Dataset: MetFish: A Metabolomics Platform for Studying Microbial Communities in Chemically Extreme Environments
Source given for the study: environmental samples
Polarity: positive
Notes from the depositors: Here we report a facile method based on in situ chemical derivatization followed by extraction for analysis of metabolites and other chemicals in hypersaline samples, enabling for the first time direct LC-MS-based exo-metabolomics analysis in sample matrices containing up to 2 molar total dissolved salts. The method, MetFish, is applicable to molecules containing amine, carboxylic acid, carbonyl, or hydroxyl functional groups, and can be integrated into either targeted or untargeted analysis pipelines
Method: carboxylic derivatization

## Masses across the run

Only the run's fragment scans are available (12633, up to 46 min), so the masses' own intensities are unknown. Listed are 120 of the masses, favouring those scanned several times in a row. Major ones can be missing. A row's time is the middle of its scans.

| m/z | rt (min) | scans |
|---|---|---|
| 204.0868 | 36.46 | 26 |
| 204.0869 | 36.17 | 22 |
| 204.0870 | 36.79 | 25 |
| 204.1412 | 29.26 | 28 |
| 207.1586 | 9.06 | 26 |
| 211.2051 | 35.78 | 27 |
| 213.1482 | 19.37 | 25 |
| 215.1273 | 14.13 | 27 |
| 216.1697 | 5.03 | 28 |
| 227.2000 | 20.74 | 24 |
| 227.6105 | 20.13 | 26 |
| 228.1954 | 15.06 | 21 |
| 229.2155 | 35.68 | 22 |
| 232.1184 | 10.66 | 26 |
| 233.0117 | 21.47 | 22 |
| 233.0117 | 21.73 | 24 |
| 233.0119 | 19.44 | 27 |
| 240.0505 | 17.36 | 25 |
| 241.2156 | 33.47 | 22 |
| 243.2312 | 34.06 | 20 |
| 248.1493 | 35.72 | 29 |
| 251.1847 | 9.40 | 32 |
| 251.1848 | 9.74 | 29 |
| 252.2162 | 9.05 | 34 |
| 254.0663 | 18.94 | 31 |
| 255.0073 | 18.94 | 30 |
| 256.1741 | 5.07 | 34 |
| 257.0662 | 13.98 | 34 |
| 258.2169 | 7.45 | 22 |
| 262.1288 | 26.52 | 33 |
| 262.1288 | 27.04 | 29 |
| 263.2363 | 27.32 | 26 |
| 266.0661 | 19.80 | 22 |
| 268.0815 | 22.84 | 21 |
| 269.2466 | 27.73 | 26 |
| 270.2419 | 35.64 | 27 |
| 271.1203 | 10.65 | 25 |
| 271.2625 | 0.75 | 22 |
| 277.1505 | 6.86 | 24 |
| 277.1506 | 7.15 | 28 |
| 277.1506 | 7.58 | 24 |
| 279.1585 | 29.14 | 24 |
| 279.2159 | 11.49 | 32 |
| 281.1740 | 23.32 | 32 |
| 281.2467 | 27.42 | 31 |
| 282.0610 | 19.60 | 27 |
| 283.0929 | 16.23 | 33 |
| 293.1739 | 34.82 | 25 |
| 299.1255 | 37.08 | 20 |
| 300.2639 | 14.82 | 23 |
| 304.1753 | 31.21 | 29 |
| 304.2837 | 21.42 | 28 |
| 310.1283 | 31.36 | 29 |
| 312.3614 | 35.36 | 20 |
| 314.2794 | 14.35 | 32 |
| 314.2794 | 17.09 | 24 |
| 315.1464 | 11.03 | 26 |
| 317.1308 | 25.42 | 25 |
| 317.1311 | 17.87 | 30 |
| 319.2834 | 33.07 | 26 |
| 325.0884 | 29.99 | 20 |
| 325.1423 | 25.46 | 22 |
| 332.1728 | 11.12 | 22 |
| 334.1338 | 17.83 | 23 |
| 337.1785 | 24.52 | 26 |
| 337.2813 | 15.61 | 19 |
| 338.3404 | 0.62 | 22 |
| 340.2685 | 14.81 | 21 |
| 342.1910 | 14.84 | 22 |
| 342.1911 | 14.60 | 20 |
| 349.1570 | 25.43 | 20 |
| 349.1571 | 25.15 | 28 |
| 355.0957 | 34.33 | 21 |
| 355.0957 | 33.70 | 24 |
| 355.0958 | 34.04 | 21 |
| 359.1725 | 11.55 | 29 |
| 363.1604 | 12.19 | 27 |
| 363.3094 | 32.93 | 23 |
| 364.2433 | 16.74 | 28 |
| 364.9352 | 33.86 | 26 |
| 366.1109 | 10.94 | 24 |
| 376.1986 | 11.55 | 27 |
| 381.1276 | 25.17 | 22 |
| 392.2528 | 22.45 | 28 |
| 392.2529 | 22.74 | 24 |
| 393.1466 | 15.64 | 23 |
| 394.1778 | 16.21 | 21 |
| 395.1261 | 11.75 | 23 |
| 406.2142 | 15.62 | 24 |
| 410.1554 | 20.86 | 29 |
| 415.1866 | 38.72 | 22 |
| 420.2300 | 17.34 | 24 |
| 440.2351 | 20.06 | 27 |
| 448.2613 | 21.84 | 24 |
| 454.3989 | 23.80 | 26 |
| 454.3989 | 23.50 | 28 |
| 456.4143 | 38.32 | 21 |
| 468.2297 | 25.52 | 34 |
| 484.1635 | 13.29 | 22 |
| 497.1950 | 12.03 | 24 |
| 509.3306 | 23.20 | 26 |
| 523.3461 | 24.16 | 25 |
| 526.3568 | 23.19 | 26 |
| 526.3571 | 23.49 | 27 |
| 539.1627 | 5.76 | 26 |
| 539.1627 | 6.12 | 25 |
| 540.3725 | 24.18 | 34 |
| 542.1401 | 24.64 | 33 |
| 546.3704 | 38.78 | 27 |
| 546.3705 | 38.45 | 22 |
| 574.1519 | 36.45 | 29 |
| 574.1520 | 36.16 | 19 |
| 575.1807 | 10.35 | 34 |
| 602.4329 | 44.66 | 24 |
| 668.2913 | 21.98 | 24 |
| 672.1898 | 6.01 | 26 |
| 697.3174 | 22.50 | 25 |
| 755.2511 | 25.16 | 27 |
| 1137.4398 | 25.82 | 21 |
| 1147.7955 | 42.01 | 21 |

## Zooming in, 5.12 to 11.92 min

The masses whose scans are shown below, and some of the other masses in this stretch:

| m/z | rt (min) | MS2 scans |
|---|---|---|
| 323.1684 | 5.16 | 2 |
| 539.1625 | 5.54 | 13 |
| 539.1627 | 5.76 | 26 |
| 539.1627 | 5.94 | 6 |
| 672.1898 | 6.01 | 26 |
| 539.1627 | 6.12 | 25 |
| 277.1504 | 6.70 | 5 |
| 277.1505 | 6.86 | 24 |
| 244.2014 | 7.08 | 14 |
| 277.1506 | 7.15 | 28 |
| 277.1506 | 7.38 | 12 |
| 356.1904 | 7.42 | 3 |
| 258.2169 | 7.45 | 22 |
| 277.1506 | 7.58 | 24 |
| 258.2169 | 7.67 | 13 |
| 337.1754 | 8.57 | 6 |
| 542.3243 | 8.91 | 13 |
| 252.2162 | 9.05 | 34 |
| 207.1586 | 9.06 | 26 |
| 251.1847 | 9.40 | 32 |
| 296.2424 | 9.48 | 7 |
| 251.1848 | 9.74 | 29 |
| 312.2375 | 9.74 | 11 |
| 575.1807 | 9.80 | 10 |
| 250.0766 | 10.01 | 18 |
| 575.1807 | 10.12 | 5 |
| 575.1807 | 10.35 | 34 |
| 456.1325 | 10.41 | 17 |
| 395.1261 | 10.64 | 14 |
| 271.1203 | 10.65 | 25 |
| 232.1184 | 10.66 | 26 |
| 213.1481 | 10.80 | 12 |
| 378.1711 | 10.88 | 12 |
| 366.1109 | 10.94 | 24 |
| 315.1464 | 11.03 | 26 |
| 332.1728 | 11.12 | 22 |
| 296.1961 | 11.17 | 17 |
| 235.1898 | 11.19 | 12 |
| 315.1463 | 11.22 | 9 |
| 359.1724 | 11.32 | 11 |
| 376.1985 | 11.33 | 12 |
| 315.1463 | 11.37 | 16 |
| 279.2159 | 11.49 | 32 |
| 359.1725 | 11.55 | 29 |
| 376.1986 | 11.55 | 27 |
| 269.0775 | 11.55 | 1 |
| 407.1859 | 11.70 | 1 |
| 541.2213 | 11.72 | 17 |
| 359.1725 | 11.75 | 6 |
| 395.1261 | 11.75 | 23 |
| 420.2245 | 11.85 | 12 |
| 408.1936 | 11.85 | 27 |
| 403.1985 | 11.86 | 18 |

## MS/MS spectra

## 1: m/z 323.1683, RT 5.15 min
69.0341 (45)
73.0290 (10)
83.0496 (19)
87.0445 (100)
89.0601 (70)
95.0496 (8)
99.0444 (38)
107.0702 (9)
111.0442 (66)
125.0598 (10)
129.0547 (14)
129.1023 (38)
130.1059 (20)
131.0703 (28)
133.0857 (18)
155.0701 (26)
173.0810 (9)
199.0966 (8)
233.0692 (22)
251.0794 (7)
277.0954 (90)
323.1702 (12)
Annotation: Fragments with one fitting formula: 133.0857 C6H13O3+, 131.0703 C6H11O3+, 129.1023 C6H13N2O+, 129.0547 C6H9O3+, 125.0598 C7H9O2+, 111.0442 C6H7O2+, 107.0702 C4H11O3+, 99.0444 C5H7O2+, 95.0496 C6H7O+, 89.0601 C4H9O2+, 87.0445 C4H7O2+, 83.0496 C5H7O+, 73.0290 C3H5O2+, 69.0341 C4H5O+. Commonly read as 133.0857 (polyethylene glycol unit), 89.0601 (polyethylene glycol unit), though other structures fit. No formula scored well. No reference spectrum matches.

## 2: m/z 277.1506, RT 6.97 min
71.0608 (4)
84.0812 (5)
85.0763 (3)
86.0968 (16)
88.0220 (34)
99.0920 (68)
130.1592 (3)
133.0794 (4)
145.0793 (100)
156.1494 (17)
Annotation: Best ion formula, uncertain: C13H22N2NaO3+. This ion alone may not settle the call. Much of the strong signal is not assigned to this ion.

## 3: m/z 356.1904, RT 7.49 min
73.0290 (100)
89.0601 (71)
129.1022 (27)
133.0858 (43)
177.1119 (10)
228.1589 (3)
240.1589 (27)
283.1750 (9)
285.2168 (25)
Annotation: Best ion formula, uncertain: C14H30NO9+.
Fragment ions:
m/z 283.1750 C12H27O7+ loss of C2H3NO2
m/z 240.1589 C13H22NO3+
m/z 177.1119 C8H17O4+ loss of C6H13NO5
m/z 133.0858 C6H13O3+
m/z 89.0601 C4H9O2+
m/z 73.0290 C3H5O2+

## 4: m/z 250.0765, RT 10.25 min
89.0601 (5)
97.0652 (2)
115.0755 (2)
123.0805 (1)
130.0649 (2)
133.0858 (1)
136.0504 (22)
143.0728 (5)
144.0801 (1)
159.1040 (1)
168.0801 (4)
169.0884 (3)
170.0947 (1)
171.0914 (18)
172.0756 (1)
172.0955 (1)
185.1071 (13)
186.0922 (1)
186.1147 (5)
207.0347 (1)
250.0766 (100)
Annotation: Fragments with one fitting formula: 171.0914 C11H11N2+, 115.0755 C6H11O2+, 97.0652 C6H9O+, 89.0601 C4H9O2+. Commonly read as 89.0601 (polyethylene glycol unit), though other structures fit. No formula scored well. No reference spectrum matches.

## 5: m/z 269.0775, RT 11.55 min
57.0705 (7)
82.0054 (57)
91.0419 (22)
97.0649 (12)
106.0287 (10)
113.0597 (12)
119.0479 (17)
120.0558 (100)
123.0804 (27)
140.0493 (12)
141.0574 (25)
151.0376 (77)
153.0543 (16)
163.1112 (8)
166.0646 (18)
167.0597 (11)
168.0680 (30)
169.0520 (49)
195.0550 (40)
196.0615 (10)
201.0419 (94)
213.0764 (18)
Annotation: Fragments with one fitting formula: 123.0804 C8H11O+, 120.0558 C6H6N3+, 113.0597 C6H9O2+, 97.0649 C6H9O+, 57.0705 C4H9+. No formula scored well. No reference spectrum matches.

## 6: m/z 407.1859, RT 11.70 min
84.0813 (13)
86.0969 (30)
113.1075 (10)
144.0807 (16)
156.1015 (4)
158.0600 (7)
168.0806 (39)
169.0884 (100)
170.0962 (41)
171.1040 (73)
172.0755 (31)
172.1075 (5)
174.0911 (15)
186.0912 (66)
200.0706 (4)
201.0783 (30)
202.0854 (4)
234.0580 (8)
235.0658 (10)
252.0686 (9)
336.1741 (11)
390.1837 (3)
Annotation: Fragments with one fitting formula: 170.0962 C12H12N+, 144.0807 C10H10N+, 113.1075 C6H13N2+, 86.0969 C5H12N+, 84.0813 C5H10N+. No formula scored well. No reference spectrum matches.

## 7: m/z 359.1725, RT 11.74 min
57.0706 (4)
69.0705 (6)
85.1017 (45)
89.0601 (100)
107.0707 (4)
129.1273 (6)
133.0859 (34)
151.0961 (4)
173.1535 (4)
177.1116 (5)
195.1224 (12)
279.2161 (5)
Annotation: C14H31O8S+; most likely C14H30O8S as [M+H]+. No structure assigned.
Possible structures for C14H30O8S [M+H]+ (probability):
CCCCCCOCCOCCOCCOCCOS(=O)(=O)O (0.53)
something else (0.47)
Fragment ions:
m/z 279.2161 C14H31O5+ loss of SO3
m/z 195.1224 C8H19O5+ loss of C6H12O3S
m/z 177.1116 C8H17O4+ loss of C6H14O4S
m/z 173.1535 C10H21O2+ loss of C4H10O6S
m/z 133.0859 C6H13O3+
m/z 129.1273 C8H17O+
m/z 107.0707 C4H11O3+
m/z 89.0601 C4H9O2+
m/z 85.1017 C6H13+
m/z 69.0705 C5H9+
m/z 57.0706 C4H9+

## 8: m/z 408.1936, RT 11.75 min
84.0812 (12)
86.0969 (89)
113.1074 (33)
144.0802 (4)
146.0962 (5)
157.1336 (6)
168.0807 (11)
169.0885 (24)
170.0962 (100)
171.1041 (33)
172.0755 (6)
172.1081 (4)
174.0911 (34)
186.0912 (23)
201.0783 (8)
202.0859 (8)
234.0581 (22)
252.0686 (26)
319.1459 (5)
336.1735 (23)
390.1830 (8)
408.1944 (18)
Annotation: C20H30N3O4S+; most likely C20H29N3O4S as [M+H]+. No structure assigned.
Possible structures for C20H29N3O4S [M+H]+ (probability):
CC(O)C(=O)NCCCCCNS(=O)(=O)c1cccc2c(N(C)C)cccc12 (in silico) (0.21)
something else (0.79)
Fragment ions:
m/z 408.1944 C20H30N3O4S+ (precursor)
m/z 336.1735 C17H26N3O2S+ loss of C3H4O2
m/z 252.0686 C12H14NO3S+ loss of C8H16N2O
m/z 234.0581 C12H12NO2S+ loss of C8H18N2O2
m/z 202.0859 C12H12NO2+
m/z 186.0912 C12H12NO+
m/z 174.0911 C11H12NO+
m/z 172.0755 C11H10NO+
m/z 171.1041 C12H13N+•
m/z 170.0962 C12H12N+
m/z 169.0885 C12H11N+•
m/z 157.1336 C8H17N2O+
m/z 146.0962 C10H12N+
m/z 144.0802 C10H10N+
m/z 113.1074 C6H13N2+
m/z 86.0969 C5H12N+
m/z 84.0812 C5H10N+

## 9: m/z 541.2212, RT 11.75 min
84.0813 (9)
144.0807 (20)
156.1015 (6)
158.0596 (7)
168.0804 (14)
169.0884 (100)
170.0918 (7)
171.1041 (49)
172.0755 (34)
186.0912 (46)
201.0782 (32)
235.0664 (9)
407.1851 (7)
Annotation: Formula C25H30FN8O3P ([M+H]+), rings plus double bonds: 15. No structure assigned.
Fragment ions:
m/z 235.0664 C15H8FN2+
m/z 84.0813 C5H10N+

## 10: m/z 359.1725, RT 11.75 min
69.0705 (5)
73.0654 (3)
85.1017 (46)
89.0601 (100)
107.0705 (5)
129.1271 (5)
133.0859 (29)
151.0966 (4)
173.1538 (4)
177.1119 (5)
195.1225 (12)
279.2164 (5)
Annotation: C14H31O8S+; most likely C14H30O8S as [M+H]+. No structure assigned. Class: Organic sulfuric acids and derivatives.
Possible structures for C14H30O8S [M+H]+ (probability):
CCCCCCOCCOCCOCCOCCOS(=O)(=O)O (0.53)
something else (0.47)
Fragment ions:
m/z 279.2164 C14H31O5+ loss of SO3
m/z 195.1225 C8H19O5+ loss of C6H12O3S
m/z 177.1119 C8H17O4+ loss of C6H14O4S
m/z 133.0859 C6H13O3+
m/z 129.1271 C8H17O+
m/z 107.0705 C4H11O3+
m/z 89.0601 C4H9O2+
m/z 85.1017 C6H13+
m/z 69.0705 C5H9+

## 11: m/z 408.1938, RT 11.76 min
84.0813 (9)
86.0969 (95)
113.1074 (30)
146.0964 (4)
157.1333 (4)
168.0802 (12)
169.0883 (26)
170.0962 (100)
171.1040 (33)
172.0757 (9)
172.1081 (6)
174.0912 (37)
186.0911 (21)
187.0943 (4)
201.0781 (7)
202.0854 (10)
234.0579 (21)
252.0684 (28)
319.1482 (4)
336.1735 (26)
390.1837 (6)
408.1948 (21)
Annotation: C20H30N3O4S+; most likely C20H29N3O4S as [M+H]+. No structure assigned. Class: Naphthalenes.
Possible structures for C20H29N3O4S [M+H]+ (probability):
CC(O)C(=O)NCCCCCNS(=O)(=O)c1cccc2c(N(C)C)cccc12 (in silico) (0.21)
something else (0.79)
Fragment ions:
m/z 408.1948 C20H30N3O4S+ (precursor)
m/z 336.1735 C17H26N3O2S+ loss of C3H4O2
m/z 252.0684 C12H14NO3S+ loss of C8H16N2O
m/z 234.0579 C12H12NO2S+ loss of C8H18N2O2
m/z 186.0911 C12H12NO+
m/z 174.0912 C11H12NO+
m/z 172.0757 C11H10NO+
m/z 171.1040 C12H13N+•
m/z 170.0962 C12H12N+
m/z 169.0883 C12H11N+•
m/z 157.1333 C8H17N2O+
m/z 146.0964 C10H12N+
m/z 113.1074 C6H13N2+
m/z 86.0969 C5H12N+
m/z 84.0813 C5H10N+

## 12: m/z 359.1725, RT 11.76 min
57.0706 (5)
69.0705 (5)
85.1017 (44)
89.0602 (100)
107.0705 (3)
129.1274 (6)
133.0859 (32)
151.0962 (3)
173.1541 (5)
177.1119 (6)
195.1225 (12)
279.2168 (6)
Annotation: C14H31O8S+; most likely C14H30O8S as [M+H]+. No structure assigned. Class: Organic sulfuric acids and derivatives.
Possible structures for C14H30O8S [M+H]+ (probability):
CCCCCCOCCOCCOCCOCCOS(=O)(=O)O (0.53)
something else (0.47)
Fragment ions:
m/z 279.2168 C14H31O5+ loss of SO3
m/z 195.1225 C8H19O5+ loss of C6H12O3S
m/z 177.1119 C8H17O4+ loss of C6H14O4S
m/z 173.1541 C10H21O2+ loss of C4H10O6S
m/z 133.0859 C6H13O3+
m/z 129.1274 C8H17O+
m/z 89.0602 C4H9O2+
m/z 85.1017 C6H13+
m/z 69.0705 C5H9+
m/z 57.0706 C4H9+

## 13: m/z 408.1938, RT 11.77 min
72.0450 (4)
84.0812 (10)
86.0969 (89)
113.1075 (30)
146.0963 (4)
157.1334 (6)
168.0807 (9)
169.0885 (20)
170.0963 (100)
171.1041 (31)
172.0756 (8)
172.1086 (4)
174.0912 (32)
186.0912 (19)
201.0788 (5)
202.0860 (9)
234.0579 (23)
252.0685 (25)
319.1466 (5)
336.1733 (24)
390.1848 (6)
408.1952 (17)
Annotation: C20H30N3O4S+; most likely C20H29N3O4S as [M+H]+. No structure assigned. Class: Naphthalenes.
Possible structures for C20H29N3O4S [M+H]+ (probability):
CC(O)C(=O)NCCCCCNS(=O)(=O)c1cccc2c(N(C)C)cccc12 (in silico) (0.21)
something else (0.79)
Fragment ions:
m/z 408.1952 C20H30N3O4S+ (precursor)
m/z 390.1848 C20H28N3O3S+ loss of H2O
m/z 252.0685 C12H14NO3S+ loss of C8H16N2O
m/z 234.0579 C12H12NO2S+ loss of C8H18N2O2
m/z 202.0860 C12H12NO2+
m/z 186.0912 C12H12NO+
m/z 174.0912 C11H12NO+
m/z 172.0756 C11H10NO+
m/z 171.1041 C12H13N+•
m/z 170.0963 C12H12N+
m/z 169.0885 C12H11N+•
m/z 157.1334 C8H17N2O+
m/z 146.0963 C10H12N+
m/z 113.1075 C6H13N2+
m/z 86.0969 C5H12N+
m/z 84.0812 C5H10N+
m/z 72.0450 C3H6NO+

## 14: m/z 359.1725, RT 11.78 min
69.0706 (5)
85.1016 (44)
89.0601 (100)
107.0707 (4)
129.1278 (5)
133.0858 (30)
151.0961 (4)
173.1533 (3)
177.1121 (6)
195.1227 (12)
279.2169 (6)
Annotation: C14H31O8S+; most likely C14H30O8S as [M+H]+. No structure assigned.
Possible structures for C14H30O8S [M+H]+ (probability):
CCCCCCOCCOCCOCCOCCOS(=O)(=O)O (0.53)
something else (0.47)
Fragment ions:
m/z 279.2169 C14H31O5+ loss of SO3
m/z 195.1227 C8H19O5+ loss of C6H12O3S
m/z 177.1121 C8H17O4+ loss of C6H14O4S
m/z 133.0858 C6H13O3+
m/z 129.1278 C8H17O+
m/z 107.0707 C4H11O3+
m/z 89.0601 C4H9O2+
m/z 85.1016 C6H13+
m/z 69.0706 C5H9+

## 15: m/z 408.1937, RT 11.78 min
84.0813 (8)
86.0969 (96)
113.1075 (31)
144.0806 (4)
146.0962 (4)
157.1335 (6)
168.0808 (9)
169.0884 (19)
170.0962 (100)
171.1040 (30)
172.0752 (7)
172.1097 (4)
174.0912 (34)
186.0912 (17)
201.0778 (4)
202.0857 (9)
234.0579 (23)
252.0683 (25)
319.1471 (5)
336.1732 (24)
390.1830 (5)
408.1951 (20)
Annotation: C20H30N3O4S+; most likely C20H29N3O4S as [M+H]+. No structure assigned.
Possible structures for C20H29N3O4S [M+H]+ (probability):
CC(O)C(=O)NCCCCCNS(=O)(=O)c1cccc2c(N(C)C)cccc12 (in silico) (0.21)
something else (0.79)
Fragment ions:
m/z 408.1951 C20H30N3O4S+ (precursor)
m/z 319.1471 C17H23N2O2S+ loss of C3H7NO2
m/z 234.0579 C12H12NO2S+ loss of C8H18N2O2
m/z 202.0857 C12H12NO2+
m/z 186.0912 C12H12NO+
m/z 174.0912 C11H12NO+
m/z 172.0752 C11H10NO+
m/z 171.1040 C12H13N+•
m/z 170.0962 C12H12N+
m/z 169.0884 C12H11N+•
m/z 157.1335 C8H17N2O+
m/z 113.1075 C6H13N2+
m/z 86.0969 C5H12N+
m/z 84.0813 C5H10N+

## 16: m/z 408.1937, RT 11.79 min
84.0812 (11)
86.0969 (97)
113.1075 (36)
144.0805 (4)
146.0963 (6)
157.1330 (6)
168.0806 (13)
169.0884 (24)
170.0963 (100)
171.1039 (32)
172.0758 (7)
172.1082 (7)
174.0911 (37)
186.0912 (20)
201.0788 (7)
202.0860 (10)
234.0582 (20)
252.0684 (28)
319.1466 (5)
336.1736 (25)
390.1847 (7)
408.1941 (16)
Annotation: C20H30N3O4S+; most likely C20H29N3O4S as [M+H]+. No structure assigned.
Possible structures for C20H29N3O4S [M+H]+ (probability):
CC(O)C(=O)NCCCCCNS(=O)(=O)c1cccc2c(N(C)C)cccc12 (in silico) (0.21)
something else (0.79)
Fragment ions:
m/z 408.1941 C20H30N3O4S+ (precursor)
m/z 390.1847 C20H28N3O3S+ loss of H2O
m/z 336.1736 C17H26N3O2S+ loss of C3H4O2
m/z 252.0684 C12H14NO3S+ loss of C8H16N2O
m/z 234.0582 C12H12NO2S+ loss of C8H18N2O2
m/z 202.0860 C12H12NO2+
m/z 186.0912 C12H12NO+
m/z 174.0911 C11H12NO+
m/z 172.0758 C11H10NO+
m/z 171.1039 C12H13N+•
m/z 170.0963 C12H12N+
m/z 169.0884 C12H11N+•
m/z 157.1330 C8H17N2O+
m/z 146.0963 C10H12N+
m/z 144.0805 C10H10N+
m/z 113.1075 C6H13N2+
m/z 86.0969 C5H12N+
m/z 84.0812 C5H10N+

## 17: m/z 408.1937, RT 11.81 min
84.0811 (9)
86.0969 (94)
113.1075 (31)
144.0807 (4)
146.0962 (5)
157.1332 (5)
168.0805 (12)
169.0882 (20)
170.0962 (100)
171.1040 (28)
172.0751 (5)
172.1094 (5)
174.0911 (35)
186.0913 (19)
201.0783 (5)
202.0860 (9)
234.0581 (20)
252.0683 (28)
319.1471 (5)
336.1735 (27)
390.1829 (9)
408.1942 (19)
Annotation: C20H30N3O4S+; most likely C20H29N3O4S as [M+H]+. No structure assigned.
Possible structures for C20H29N3O4S [M+H]+ (probability):
CC(O)C(=O)NCCCCCNS(=O)(=O)c1cccc2c(N(C)C)cccc12 (in silico) (0.21)
something else (0.79)
Fragment ions:
m/z 408.1942 C20H30N3O4S+ (precursor)
m/z 336.1735 C17H26N3O2S+ loss of C3H4O2
m/z 319.1471 C17H23N2O2S+ loss of C3H7NO2
m/z 234.0581 C12H12NO2S+ loss of C8H18N2O2
m/z 202.0860 C12H12NO2+
m/z 186.0913 C12H12NO+
m/z 174.0911 C11H12NO+
m/z 172.0751 C11H10NO+
m/z 171.1040 C12H13N+•
m/z 170.0962 C12H12N+
m/z 169.0882 C12H11N+•
m/z 157.1332 C8H17N2O+
m/z 146.0962 C10H12N+
m/z 113.1075 C6H13N2+
m/z 86.0969 C5H12N+
m/z 84.0811 C5H10N+

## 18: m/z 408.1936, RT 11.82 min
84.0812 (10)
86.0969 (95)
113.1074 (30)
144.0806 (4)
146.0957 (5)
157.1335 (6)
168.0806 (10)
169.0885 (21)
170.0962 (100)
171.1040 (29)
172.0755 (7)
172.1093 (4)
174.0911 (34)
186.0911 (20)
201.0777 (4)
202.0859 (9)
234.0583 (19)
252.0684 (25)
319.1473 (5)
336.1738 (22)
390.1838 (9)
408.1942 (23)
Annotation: C20H30N3O4S+; most likely C20H29N3O4S as [M+H]+. No structure assigned.
Possible structures for C20H29N3O4S [M+H]+ (probability):
CC(O)C(=O)NCCCCCNS(=O)(=O)c1cccc2c(N(C)C)cccc12 (in silico) (0.21)
something else (0.79)
Fragment ions:
m/z 408.1942 C20H30N3O4S+ (precursor)
m/z 390.1838 C20H28N3O3S+ loss of H2O
m/z 336.1738 C17H26N3O2S+ loss of C3H4O2
m/z 319.1473 C17H23N2O2S+ loss of C3H7NO2
m/z 252.0684 C12H14NO3S+ loss of C8H16N2O
m/z 234.0583 C12H12NO2S+ loss of C8H18N2O2
m/z 202.0859 C12H12NO2+
m/z 186.0911 C12H12NO+
m/z 174.0911 C11H12NO+
m/z 172.0755 C11H10NO+
m/z 171.1040 C12H13N+•
m/z 170.0962 C12H12N+
m/z 169.0885 C12H11N+•
m/z 157.1335 C8H17N2O+
m/z 146.0957 C10H12N+
m/z 144.0806 C10H10N+
m/z 113.1074 C6H13N2+
m/z 86.0969 C5H12N+
m/z 84.0812 C5H10N+

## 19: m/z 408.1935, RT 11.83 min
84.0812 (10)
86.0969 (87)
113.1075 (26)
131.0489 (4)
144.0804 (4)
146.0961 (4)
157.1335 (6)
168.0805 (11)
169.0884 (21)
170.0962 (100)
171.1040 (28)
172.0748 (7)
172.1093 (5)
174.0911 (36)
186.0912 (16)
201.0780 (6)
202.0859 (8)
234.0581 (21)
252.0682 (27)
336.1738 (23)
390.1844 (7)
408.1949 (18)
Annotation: C20H30N3O4S+; most likely C20H29N3O4S as [M+H]+. No structure assigned.
Possible structures for C20H29N3O4S [M+H]+ (probability):
CC(O)C(=O)NCCCCCNS(=O)(=O)c1cccc2c(N(C)C)cccc12 (in silico) (0.21)
something else (0.79)
Fragment ions:
m/z 408.1949 C20H30N3O4S+ (precursor)
m/z 390.1844 C20H28N3O3S+ loss of H2O
m/z 336.1738 C17H26N3O2S+ loss of C3H4O2
m/z 234.0581 C12H12NO2S+ loss of C8H18N2O2
m/z 202.0859 C12H12NO2+
m/z 186.0912 C12H12NO+
m/z 174.0911 C11H12NO+
m/z 171.1040 C12H13N+•
m/z 170.0962 C12H12N+
m/z 169.0884 C12H11N+•
m/z 157.1335 C8H17N2O+
m/z 146.0961 C10H12N+
m/z 144.0804 C10H10N+
m/z 113.1075 C6H13N2+
m/z 86.0969 C5H12N+
m/z 84.0812 C5H10N+

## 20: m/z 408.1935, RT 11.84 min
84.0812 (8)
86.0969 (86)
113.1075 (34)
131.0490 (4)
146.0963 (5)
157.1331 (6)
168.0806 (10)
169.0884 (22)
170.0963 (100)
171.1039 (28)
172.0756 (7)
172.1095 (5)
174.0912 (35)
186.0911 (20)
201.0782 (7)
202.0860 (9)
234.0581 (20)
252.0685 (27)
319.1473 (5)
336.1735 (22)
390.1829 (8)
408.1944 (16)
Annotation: C20H30N3O4S+; most likely C20H29N3O4S as [M+H]+. No structure assigned.
Possible structures for C20H29N3O4S [M+H]+ (probability):
CC(O)C(=O)NCCCCCNS(=O)(=O)c1cccc2c(N(C)C)cccc12 (in silico) (0.21)
something else (0.79)
Fragment ions:
m/z 408.1944 C20H30N3O4S+ (precursor)
m/z 336.1735 C17H26N3O2S+ loss of C3H4O2
m/z 319.1473 C17H23N2O2S+ loss of C3H7NO2
m/z 252.0685 C12H14NO3S+ loss of C8H16N2O
m/z 234.0581 C12H12NO2S+ loss of C8H18N2O2
m/z 202.0860 C12H12NO2+
m/z 186.0911 C12H12NO+
m/z 174.0912 C11H12NO+
m/z 172.0756 C11H10NO+
m/z 171.1039 C12H13N+•
m/z 170.0963 C12H12N+
m/z 169.0884 C12H11N+•
m/z 157.1331 C8H17N2O+
m/z 146.0963 C10H12N+
m/z 113.1075 C6H13N2+
m/z 86.0969 C5H12N+
m/z 84.0812 C5H10N+

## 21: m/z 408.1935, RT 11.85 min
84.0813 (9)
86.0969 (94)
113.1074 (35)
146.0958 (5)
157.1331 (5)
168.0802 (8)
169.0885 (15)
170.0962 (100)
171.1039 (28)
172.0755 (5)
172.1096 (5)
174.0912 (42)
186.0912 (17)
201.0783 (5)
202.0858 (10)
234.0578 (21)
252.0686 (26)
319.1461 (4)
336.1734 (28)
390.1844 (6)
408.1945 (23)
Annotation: C20H30N3O4S+; most likely C20H29N3O4S as [M+H]+. No structure assigned. Class: Naphthalenes.
Possible structures for C20H29N3O4S [M+H]+ (probability):
CC(O)C(=O)NCCCCCNS(=O)(=O)c1cccc2c(N(C)C)cccc12 (in silico) (0.21)
something else (0.79)
Fragment ions:
m/z 408.1945 C20H30N3O4S+ (precursor)
m/z 390.1844 C20H28N3O3S+ loss of H2O
m/z 336.1734 C17H26N3O2S+ loss of C3H4O2
m/z 252.0686 C12H14NO3S+ loss of C8H16N2O
m/z 234.0578 C12H12NO2S+ loss of C8H18N2O2
m/z 202.0858 C12H12NO2+
m/z 186.0912 C12H12NO+
m/z 174.0912 C11H12NO+
m/z 172.0755 C11H10NO+
m/z 171.1039 C12H13N+•
m/z 170.0962 C12H12N+
m/z 169.0885 C12H11N+•
m/z 157.1331 C8H17N2O+
m/z 146.0958 C10H12N+
m/z 113.1074 C6H13N2+
m/z 86.0969 C5H12N+
m/z 84.0813 C5H10N+

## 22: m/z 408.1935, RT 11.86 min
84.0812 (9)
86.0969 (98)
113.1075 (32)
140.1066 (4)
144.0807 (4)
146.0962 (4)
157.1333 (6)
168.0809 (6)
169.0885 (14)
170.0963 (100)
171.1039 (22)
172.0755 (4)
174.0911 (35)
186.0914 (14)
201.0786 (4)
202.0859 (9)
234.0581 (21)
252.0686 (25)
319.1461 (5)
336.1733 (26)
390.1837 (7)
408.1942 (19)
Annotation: C20H30N3O4S+; most likely C20H29N3O4S as [M+H]+. No structure assigned.
Possible structures for C20H29N3O4S [M+H]+ (probability):
CC(O)C(=O)NCCCCCNS(=O)(=O)c1cccc2c(N(C)C)cccc12 (in silico) (0.21)
something else (0.79)
Fragment ions:
m/z 408.1942 C20H30N3O4S+ (precursor)
m/z 252.0686 C12H14NO3S+ loss of C8H16N2O
m/z 234.0581 C12H12NO2S+ loss of C8H18N2O2
m/z 202.0859 C12H12NO2+
m/z 186.0914 C12H12NO+
m/z 174.0911 C11H12NO+
m/z 171.1039 C12H13N+•
m/z 170.0963 C12H12N+
m/z 169.0885 C12H11N+•
m/z 157.1333 C8H17N2O+
m/z 146.0962 C10H12N+
m/z 113.1075 C6H13N2+
m/z 86.0969 C5H12N+
m/z 84.0812 C5H10N+

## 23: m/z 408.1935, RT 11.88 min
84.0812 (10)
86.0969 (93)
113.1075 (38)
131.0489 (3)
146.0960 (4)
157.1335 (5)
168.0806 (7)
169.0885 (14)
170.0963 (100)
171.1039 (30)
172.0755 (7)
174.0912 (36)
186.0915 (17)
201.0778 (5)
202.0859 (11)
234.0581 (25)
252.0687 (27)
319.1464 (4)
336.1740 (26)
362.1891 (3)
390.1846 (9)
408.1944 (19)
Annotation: C20H30N3O4S+; most likely C20H29N3O4S as [M+H]+. No structure assigned.
Possible structures for C20H29N3O4S [M+H]+ (probability):
CC(O)C(=O)NCCCCCNS(=O)(=O)c1cccc2c(N(C)C)cccc12 (in silico) (0.21)
something else (0.79)
Fragment ions:
m/z 408.1944 C20H30N3O4S+ (precursor)
m/z 390.1846 C20H28N3O3S+ loss of H2O
m/z 336.1740 C17H26N3O2S+ loss of C3H4O2
m/z 252.0687 C12H14NO3S+ loss of C8H16N2O
m/z 234.0581 C12H12NO2S+ loss of C8H18N2O2
m/z 202.0859 C12H12NO2+
m/z 186.0915 C12H12NO+
m/z 174.0912 C11H12NO+
m/z 172.0755 C11H10NO+
m/z 171.1039 C12H13N+•
m/z 170.0963 C12H12N+
m/z 169.0885 C12H11N+•
m/z 157.1335 C8H17N2O+
m/z 146.0960 C10H12N+
m/z 113.1075 C6H13N2+
m/z 86.0969 C5H12N+
m/z 84.0812 C5H10N+

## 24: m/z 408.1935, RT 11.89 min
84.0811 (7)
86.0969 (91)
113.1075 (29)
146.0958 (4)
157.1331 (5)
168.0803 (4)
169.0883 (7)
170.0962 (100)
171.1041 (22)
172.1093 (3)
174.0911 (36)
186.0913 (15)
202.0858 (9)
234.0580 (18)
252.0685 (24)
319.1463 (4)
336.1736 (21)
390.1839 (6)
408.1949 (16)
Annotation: C20H30N3O4S+; most likely C20H29N3O4S as [M+H]+. No structure assigned.
Possible structures for C20H29N3O4S [M+H]+ (probability):
CC(O)C(=O)NCCCCCNS(=O)(=O)c1cccc2c(N(C)C)cccc12 (in silico) (0.21)
something else (0.79)
Fragment ions:
m/z 408.1949 C20H30N3O4S+ (precursor)
m/z 390.1839 C20H28N3O3S+ loss of H2O
m/z 336.1736 C17H26N3O2S+ loss of C3H4O2
m/z 252.0685 C12H14NO3S+ loss of C8H16N2O
m/z 234.0580 C12H12NO2S+ loss of C8H18N2O2
m/z 202.0858 C12H12NO2+
m/z 186.0913 C12H12NO+
m/z 174.0911 C11H12NO+
m/z 171.1041 C12H13N+•
m/z 170.0962 C12H12N+
m/z 157.1331 C8H17N2O+
m/z 113.1075 C6H13N2+
m/z 86.0969 C5H12N+
m/z 84.0811 C5H10N+

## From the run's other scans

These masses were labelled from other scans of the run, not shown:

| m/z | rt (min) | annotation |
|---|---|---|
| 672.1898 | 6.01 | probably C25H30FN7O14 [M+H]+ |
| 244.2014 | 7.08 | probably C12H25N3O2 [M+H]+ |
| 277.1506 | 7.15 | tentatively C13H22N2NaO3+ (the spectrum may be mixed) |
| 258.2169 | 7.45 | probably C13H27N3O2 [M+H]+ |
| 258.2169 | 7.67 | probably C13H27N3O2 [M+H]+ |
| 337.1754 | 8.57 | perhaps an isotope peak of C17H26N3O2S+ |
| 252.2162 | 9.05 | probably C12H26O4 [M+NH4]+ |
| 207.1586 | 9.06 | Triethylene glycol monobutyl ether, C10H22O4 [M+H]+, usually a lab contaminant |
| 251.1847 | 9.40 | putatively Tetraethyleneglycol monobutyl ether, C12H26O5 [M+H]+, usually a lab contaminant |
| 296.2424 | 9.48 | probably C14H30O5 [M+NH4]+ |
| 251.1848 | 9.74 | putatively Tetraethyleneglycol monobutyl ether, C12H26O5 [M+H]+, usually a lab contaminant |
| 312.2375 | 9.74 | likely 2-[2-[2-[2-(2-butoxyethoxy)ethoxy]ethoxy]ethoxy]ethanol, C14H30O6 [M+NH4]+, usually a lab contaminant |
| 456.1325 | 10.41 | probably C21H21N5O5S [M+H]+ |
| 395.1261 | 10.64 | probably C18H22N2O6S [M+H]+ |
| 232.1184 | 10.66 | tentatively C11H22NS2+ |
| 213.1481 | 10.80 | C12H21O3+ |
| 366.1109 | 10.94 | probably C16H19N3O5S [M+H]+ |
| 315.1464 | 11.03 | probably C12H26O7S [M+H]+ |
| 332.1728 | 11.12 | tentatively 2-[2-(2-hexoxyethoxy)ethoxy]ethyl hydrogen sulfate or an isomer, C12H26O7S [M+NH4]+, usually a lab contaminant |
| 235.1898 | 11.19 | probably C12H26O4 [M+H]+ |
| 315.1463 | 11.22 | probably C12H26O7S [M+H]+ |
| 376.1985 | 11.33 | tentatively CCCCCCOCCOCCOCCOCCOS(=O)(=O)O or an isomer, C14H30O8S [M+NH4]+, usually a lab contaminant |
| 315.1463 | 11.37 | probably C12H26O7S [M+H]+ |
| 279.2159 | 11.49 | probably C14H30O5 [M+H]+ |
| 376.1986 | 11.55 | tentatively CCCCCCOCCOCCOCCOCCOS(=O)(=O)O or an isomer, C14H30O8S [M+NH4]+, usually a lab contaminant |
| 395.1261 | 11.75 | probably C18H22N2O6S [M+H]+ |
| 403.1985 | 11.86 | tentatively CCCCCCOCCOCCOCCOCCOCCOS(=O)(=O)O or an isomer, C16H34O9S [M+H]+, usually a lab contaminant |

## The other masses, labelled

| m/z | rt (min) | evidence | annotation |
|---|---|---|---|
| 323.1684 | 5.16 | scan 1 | unknown |
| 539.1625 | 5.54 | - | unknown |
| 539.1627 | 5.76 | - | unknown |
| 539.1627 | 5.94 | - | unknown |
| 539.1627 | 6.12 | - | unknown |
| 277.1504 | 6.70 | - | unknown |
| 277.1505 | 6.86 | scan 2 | tentatively C13H22N2NaO3+ (the spectrum may be mixed) |
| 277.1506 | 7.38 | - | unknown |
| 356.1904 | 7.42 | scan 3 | tentatively C14H30NO9+ |
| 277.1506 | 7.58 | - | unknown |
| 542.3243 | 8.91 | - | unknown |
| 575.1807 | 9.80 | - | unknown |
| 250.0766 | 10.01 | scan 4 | unknown |
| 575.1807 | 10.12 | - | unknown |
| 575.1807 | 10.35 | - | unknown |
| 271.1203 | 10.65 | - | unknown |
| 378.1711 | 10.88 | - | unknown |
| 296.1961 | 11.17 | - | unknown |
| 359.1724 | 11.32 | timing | probably [M+H]+ of the molecule that gives 376.1985 (tentatively CCCCCCOCCOCCOCCOCCOS(=O)(=O)O or an isomer), usually a lab contaminant |
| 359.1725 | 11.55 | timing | probably [M+H]+ of the molecule that gives 376.1986 (tentatively CCCCCCOCCOCCOCCOCCOS(=O)(=O)O or an isomer), usually a lab contaminant |
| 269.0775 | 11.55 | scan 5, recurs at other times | unknown (perhaps background, or a peak's tail) |
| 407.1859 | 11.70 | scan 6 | unknown |
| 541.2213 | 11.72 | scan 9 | probably C25H30FN8O3P [M+H]+ |
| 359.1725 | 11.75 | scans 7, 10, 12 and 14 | probably C14H30O8S [M+H]+ |
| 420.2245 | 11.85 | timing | probably [M+NH4]+ of the molecule that gives 403.1985 (tentatively CCCCCCOCCOCCOCCOCCOCCOS(=O)(=O)O or an isomer), usually a lab contaminant |
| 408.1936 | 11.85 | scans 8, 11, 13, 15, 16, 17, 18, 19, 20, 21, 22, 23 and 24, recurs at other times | probably C20H29N3O4S [M+H]+ (perhaps background, or a peak's tail) |

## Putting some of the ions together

- At 11.33 min, 2 masses probably come from one molecule, tentatively CCCCCCOCCOCCOCCOCCOS(=O)(=O)O or an isomer (C14H30O8S), usually a lab contaminant: 376.1985 [M+NH4]+ and 359.1724 [M+H]+.
- At 11.55 min, 2 masses probably come from one molecule, tentatively CCCCCCOCCOCCOCCOCCOS(=O)(=O)O or an isomer (C14H30O8S), usually a lab contaminant: 376.1986 [M+NH4]+ and 359.1725 [M+H]+.
- At 11.86 min, 2 masses probably come from one molecule, tentatively CCCCCCOCCOCCOCCOCCOCCOS(=O)(=O)O or an isomer (C16H34O9S), usually a lab contaminant: 403.1985 [M+H]+ and 420.2245 [M+NH4]+.